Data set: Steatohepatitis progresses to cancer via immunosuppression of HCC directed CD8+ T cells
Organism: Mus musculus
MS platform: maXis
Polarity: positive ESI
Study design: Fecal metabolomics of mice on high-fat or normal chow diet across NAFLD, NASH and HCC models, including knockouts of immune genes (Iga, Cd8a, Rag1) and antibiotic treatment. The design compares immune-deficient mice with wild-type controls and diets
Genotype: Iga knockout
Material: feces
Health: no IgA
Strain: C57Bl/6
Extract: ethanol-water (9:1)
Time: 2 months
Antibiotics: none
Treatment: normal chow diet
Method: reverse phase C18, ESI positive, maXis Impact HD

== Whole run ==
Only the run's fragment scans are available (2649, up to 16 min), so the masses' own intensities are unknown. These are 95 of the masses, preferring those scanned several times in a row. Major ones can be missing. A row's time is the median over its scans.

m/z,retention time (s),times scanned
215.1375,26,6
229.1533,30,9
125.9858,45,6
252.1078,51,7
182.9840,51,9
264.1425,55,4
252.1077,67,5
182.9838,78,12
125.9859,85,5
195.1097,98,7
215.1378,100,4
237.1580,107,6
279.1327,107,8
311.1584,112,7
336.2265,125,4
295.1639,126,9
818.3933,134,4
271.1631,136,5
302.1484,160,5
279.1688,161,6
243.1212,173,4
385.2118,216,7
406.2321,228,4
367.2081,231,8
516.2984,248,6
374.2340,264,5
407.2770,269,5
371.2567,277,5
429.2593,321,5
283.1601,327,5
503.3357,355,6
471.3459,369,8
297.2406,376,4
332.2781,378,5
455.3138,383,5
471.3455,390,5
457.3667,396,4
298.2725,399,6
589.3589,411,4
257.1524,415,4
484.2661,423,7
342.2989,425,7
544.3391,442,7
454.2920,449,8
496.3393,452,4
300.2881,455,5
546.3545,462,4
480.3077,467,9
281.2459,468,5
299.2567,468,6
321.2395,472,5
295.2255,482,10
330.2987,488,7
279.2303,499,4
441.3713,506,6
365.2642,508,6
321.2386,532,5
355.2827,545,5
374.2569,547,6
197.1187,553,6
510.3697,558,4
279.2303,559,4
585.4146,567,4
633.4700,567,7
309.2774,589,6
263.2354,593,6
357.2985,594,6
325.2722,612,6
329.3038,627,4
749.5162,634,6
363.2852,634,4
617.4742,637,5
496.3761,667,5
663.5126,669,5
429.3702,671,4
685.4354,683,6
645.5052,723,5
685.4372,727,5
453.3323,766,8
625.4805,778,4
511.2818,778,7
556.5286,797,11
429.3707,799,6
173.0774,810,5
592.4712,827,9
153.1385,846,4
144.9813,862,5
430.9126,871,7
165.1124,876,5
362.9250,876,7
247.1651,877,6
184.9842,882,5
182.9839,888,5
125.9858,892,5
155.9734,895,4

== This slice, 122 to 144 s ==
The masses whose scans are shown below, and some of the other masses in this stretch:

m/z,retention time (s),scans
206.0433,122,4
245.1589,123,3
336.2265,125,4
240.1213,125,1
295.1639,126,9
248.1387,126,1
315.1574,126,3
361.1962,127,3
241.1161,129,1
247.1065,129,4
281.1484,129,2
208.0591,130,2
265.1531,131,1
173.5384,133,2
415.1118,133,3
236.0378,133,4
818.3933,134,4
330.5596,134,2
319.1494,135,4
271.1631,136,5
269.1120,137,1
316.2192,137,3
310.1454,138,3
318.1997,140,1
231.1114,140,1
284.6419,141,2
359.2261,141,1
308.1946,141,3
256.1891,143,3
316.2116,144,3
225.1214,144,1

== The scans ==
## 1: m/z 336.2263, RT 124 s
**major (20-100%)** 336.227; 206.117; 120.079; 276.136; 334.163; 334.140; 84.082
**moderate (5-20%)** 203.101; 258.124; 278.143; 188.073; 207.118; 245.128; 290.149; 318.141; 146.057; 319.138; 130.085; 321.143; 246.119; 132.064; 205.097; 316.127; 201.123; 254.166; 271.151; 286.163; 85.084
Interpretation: Best ion formula, uncertain: C18H30N3O3+. A better scan would help confirm this.

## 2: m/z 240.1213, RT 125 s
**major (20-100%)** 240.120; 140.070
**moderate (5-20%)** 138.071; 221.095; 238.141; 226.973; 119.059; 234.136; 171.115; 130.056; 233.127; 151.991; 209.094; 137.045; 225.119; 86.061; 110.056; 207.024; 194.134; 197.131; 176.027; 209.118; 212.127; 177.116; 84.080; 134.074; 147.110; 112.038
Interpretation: The ion is C12H18NO4+. A better scan would help confirm this.

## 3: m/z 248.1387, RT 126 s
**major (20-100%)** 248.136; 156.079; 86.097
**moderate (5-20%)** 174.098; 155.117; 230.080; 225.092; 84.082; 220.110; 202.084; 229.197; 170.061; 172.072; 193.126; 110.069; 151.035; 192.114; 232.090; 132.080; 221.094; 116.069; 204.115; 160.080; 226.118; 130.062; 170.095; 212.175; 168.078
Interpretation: Best ion formula, uncertain: C13H18N3O2+. A better scan would help confirm this.

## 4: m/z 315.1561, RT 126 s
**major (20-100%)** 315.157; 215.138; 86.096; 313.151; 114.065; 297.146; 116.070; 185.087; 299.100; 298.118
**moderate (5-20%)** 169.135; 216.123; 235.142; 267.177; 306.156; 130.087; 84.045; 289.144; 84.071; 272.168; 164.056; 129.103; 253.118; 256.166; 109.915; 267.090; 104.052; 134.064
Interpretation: Precursor loses H2O to 297.146. By mass alone: 116.070 C5H10NO2+, 86.096 C5H12N+, 84.045 C4H6NO+. Commonly read as 86.096 (leucine or isoleucine immonium), 84.045 (glutamate or glutamine fragment), though other structures fit.

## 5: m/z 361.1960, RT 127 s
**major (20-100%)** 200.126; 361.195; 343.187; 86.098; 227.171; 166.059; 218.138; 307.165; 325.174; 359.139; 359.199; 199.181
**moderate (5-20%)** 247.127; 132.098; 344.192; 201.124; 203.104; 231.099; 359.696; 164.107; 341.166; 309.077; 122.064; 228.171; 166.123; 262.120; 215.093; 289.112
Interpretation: Best ion formula, uncertain: C16H29N2O7+. A better scan would help confirm this.
Fragment ions:
- 361.195 = C16H29N2O7+ precursor
- 343.187 = C16H27N2O6+
- 325.174 = C16H25N2O5+
- 307.165 = C16H23N2O4+
- 247.127 = C10H19N2O5+
- 231.099 = C14H15O3+
- 218.138 = C10H20NO4+
- 203.104 = C13H15O2+
- 201.124 = C9H17N2O3+
- 200.126 = C10H18NO3+
- 199.181 = C11H23N2O+
- 166.123 = C10H16NO+
- 164.107 = C10H14NO+
- 86.098 = C5H12N+

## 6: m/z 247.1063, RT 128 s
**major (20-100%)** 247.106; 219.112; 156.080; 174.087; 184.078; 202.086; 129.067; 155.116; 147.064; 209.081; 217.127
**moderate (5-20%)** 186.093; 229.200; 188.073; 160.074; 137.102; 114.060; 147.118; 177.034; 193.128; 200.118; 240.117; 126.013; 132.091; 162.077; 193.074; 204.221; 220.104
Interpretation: Best ion formula, uncertain: C13H15N2O3+.

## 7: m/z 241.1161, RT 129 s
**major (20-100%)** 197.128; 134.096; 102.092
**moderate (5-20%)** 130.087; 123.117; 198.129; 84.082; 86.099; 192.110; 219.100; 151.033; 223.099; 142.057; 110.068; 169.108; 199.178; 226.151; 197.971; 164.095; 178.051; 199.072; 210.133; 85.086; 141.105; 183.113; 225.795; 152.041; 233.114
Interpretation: C11H17N2O4+; most likely C11H16N2O4 as [M+H]+. No structure assigned. A better scan would help confirm this.
Fragment ions:
- 199.072 = C8H11N2O4+
- 197.128 = C10H17N2O2+
- 183.113 = C9H15N2O2+
- 134.096 = C9H12N+
- 130.087 = C6H12NO2+
- 123.117 = C9H15+
- 102.092 = C5H12NO+
- 84.082 = C5H10N+

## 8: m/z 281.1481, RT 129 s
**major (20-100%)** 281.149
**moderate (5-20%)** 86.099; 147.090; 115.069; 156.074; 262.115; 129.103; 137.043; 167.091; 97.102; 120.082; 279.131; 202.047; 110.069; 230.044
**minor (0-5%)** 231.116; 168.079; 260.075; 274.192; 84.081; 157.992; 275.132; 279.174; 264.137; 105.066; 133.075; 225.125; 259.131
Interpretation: By mass alone: 97.102 C7H13+, 84.081 C5H10N+. Commonly read as 84.081 (lysine or pipecolate immonium), though other structures fit.

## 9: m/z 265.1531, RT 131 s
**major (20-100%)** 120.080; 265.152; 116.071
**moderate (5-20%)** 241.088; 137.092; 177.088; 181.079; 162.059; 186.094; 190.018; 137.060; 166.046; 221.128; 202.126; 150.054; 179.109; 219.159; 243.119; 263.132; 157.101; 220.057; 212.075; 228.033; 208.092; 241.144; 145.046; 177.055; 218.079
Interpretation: Best ion formula, uncertain: C14H21N2O3+.
Fragment ions:
- 265.152 = C14H21N2O3+ precursor
- 221.128 = C12H17N2O2+
- 177.088 = C11H13O2+
- 177.055 = C10H9O3+
- 157.101 = C12H13+
- 150.054 = C8H8NO2+
- 137.092 = C4H13N2O3+
- 137.060 = C8H9O2+
- 120.080 = C8H10N+
- 116.071 = C5H10NO2+

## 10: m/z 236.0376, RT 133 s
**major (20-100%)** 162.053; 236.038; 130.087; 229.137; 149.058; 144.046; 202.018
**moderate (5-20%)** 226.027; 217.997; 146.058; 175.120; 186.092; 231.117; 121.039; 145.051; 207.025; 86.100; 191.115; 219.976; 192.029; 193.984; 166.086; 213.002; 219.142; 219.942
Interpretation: Formula candidates: C11H10NO3S+, score 0.15.

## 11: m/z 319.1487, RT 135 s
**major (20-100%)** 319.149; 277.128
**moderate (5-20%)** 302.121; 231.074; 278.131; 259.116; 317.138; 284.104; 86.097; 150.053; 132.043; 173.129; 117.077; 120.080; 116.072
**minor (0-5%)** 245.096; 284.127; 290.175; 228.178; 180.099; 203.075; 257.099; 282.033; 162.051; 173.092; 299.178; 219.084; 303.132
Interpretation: Best ion formula, uncertain: C14H19N6O3+. A better scan would help confirm this.
Fragment ions:
- 319.149 = C14H19N6O3+ precursor
- 302.121 = C14H16N5O3+
- 277.128 = C13H17N4O3+
- 259.116 = C13H15N4O2+
- 257.099 = C13H13N4O2+
- 231.074 = C12H11N2O3+
- 219.084 = C10H11N4O2+
- 173.092 = C7H13N2O3+
- 132.043 = C8H6NO+
- 120.080 = C8H10N+
- 86.097 = C5H12N+

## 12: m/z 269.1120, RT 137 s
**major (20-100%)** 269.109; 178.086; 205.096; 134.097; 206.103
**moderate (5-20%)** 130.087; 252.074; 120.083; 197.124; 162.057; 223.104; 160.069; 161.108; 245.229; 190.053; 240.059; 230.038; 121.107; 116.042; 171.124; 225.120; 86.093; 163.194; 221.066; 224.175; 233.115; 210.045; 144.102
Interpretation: Best ion formula, uncertain: C12H17N2O5+.
Fragment ions:
- 269.109 = C12H17N2O5+ precursor
- 225.120 = C11H17N2O3+
- 205.096 = C11H13N2O2+
- 178.086 = C10H12NO2+
- 161.108 = C10H13N2+
- 144.102 = C7H14NO2+
- 134.097 = C9H12N+
- 130.087 = C6H12NO2+

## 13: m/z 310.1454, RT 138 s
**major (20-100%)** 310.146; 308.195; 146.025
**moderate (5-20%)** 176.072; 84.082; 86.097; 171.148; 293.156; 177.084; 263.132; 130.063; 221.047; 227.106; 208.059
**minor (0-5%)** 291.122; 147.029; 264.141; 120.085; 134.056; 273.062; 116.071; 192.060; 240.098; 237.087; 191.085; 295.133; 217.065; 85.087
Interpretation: Precursor loses CH2O2 to 264.141. By mass alone: 116.071 C5H10NO2+, 86.097 C5H12N+. Commonly read as 86.097 (leucine or isoleucine immonium), though other structures fit.

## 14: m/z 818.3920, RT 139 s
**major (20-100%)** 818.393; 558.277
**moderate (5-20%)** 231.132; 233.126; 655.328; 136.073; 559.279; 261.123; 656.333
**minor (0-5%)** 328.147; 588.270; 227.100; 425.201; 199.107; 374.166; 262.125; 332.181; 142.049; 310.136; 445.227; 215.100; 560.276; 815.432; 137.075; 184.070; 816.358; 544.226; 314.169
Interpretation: Best ion formula, uncertain: C38H56N7O13+.
Fragment ions:
- 818.393 = C38H56N7O13+ precursor
- 261.123 = C14H17N2O3+
- 233.126 = C13H17N2O2+
- 227.100 = C10H15N2O4+
- 199.107 = C9H15N2O3+
- 184.070 = C7H10N3O3+
- 142.049 = C6H8NO3+

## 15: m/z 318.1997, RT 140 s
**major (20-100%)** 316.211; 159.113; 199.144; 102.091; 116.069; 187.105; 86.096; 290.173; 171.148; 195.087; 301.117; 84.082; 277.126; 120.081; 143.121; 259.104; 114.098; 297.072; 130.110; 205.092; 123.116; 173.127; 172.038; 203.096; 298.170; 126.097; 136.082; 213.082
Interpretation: Best ion formula, uncertain: C14H28N3O5+. A better scan would help confirm this.
Fragment ions:
- 199.144 = C10H19N2O2+
- 187.105 = C8H15N2O3+
- 173.127 = C8H17N2O2+
- 172.038 = C10H6NO2+
- 171.148 = C9H19N2O+
- 159.113 = C7H15N2O2+
- 123.116 = C9H15+
- 120.081 = C8H10N+
- 116.069 = C5H10NO2+
- 102.091 = C5H12NO+
- 86.096 = C5H12N+
- 84.082 = C5H10N+
Possible structures for C14H27N3O5 [M+H]+ (probability):
- 0.12 Leu-Ser-Val, CC(C)CC(N)C(=O)NC(CO)C(=O)NC(C(=O)O)C(C)C
- 0.08 Ile-Ser-Val, CCC(C)C(N)C(=O)NC(CO)C(=O)NC(C(=O)O)C(C)C
- 0.07 Ser-Val-Ile, CCC(C)C(NC(=O)C(NC(=O)C(N)CO)C(C)C)C(=O)O
- 0.05 Val-Ser-Ile, CCC(C)C(NC(=O)C(CO)NC(=O)C(N)C(C)C)C(=O)O
- 0.05 Ser-Leu-Val, CC(C)CC(NC(=O)C(N)CO)C(=O)NC(C(=O)O)C(C)C
- 0.63 something else

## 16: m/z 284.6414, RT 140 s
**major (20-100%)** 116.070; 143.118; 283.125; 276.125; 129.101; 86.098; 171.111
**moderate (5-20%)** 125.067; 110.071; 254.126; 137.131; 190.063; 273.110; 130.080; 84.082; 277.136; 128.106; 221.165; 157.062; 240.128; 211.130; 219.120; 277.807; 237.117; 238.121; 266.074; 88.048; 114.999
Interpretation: By mass alone: 84.082 C5H10N+.

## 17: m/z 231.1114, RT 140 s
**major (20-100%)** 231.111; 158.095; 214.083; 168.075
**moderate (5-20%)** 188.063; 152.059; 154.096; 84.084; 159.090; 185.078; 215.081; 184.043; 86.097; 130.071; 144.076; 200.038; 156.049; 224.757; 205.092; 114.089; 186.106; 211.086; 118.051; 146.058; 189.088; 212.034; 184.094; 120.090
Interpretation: Best ion formula, uncertain: C13H15N2O2+.

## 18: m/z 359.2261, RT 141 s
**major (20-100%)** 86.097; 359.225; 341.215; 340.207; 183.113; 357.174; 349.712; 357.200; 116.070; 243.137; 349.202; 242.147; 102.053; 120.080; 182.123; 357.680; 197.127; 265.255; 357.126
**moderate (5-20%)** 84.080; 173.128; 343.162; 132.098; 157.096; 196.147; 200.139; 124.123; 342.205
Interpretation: C16H31N4O5+; most likely C16H30N4O5 as [M+H]+. No structure assigned. Class: Carboxylic acids and derivatives. A better scan would help confirm this.
Fragment ions:
- 359.225 = C16H31N4O5+ precursor
- 341.215 = C16H29N4O4+
- 242.147 = C11H20N3O3+
- 200.139 = C9H18N3O2+
- 197.127 = C10H17N2O2+
- 183.113 = C9H15N2O2+
- 173.128 = C8H17N2O2+
- 157.096 = C7H13N2O2+
- 120.080 = C8H10N+
- 116.070 = C5H10NO2+
- 86.097 = C5H12N+
- 84.080 = C5H10N+
Possible structures for C16H30N4O5 [M+H]+ (probability):
- 0.17 Ile-Gln-Val, CCC(C)C(N)C(=O)NC(CCC(N)=O)C(=O)NC(C(=O)O)C(C)C
- 0.10 Leu-Gln-Val, CC(C)CC(N)C(=O)NC(CCC(N)=O)C(=O)NC(C(=O)O)C(C)C
- 0.73 something else

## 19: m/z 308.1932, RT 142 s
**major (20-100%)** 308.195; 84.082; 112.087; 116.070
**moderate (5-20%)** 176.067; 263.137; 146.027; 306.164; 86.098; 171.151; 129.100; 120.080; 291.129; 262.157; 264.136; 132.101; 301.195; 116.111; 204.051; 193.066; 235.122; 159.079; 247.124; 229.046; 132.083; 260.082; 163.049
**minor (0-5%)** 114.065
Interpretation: Best ion formula, uncertain: C16H26N3O3+. A better scan would help confirm this.

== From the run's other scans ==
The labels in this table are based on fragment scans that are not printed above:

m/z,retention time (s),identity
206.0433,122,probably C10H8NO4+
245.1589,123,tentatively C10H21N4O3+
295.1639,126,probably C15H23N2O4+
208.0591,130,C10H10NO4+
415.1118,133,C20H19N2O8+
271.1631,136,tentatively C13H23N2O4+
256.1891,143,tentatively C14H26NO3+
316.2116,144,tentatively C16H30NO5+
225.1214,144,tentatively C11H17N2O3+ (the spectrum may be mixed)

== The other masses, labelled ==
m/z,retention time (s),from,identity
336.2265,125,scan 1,tentatively C18H30N3O3+
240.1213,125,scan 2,probably C12H18NO4+
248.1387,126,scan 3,tentatively C13H18N3O2+
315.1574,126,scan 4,unknown
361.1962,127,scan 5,tentatively C16H29N2O7+
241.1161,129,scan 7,probably C11H16N2O4 [M+H]+
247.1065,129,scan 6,tentatively C13H15N2O3+
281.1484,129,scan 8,unknown
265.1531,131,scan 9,tentatively C14H21N2O3+
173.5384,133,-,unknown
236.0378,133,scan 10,unknown
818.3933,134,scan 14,tentatively C38H56N7O13+
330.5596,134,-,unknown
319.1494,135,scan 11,tentatively C14H19N6O3+
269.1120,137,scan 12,tentatively C12H17N2O5+
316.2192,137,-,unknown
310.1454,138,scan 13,unknown
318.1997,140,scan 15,tentatively C14H28N3O5+
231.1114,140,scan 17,tentatively C13H15N2O2+
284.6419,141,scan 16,unknown
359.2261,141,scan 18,probably C16H30N4O5 [M+H]+
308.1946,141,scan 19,tentatively C16H26N3O3+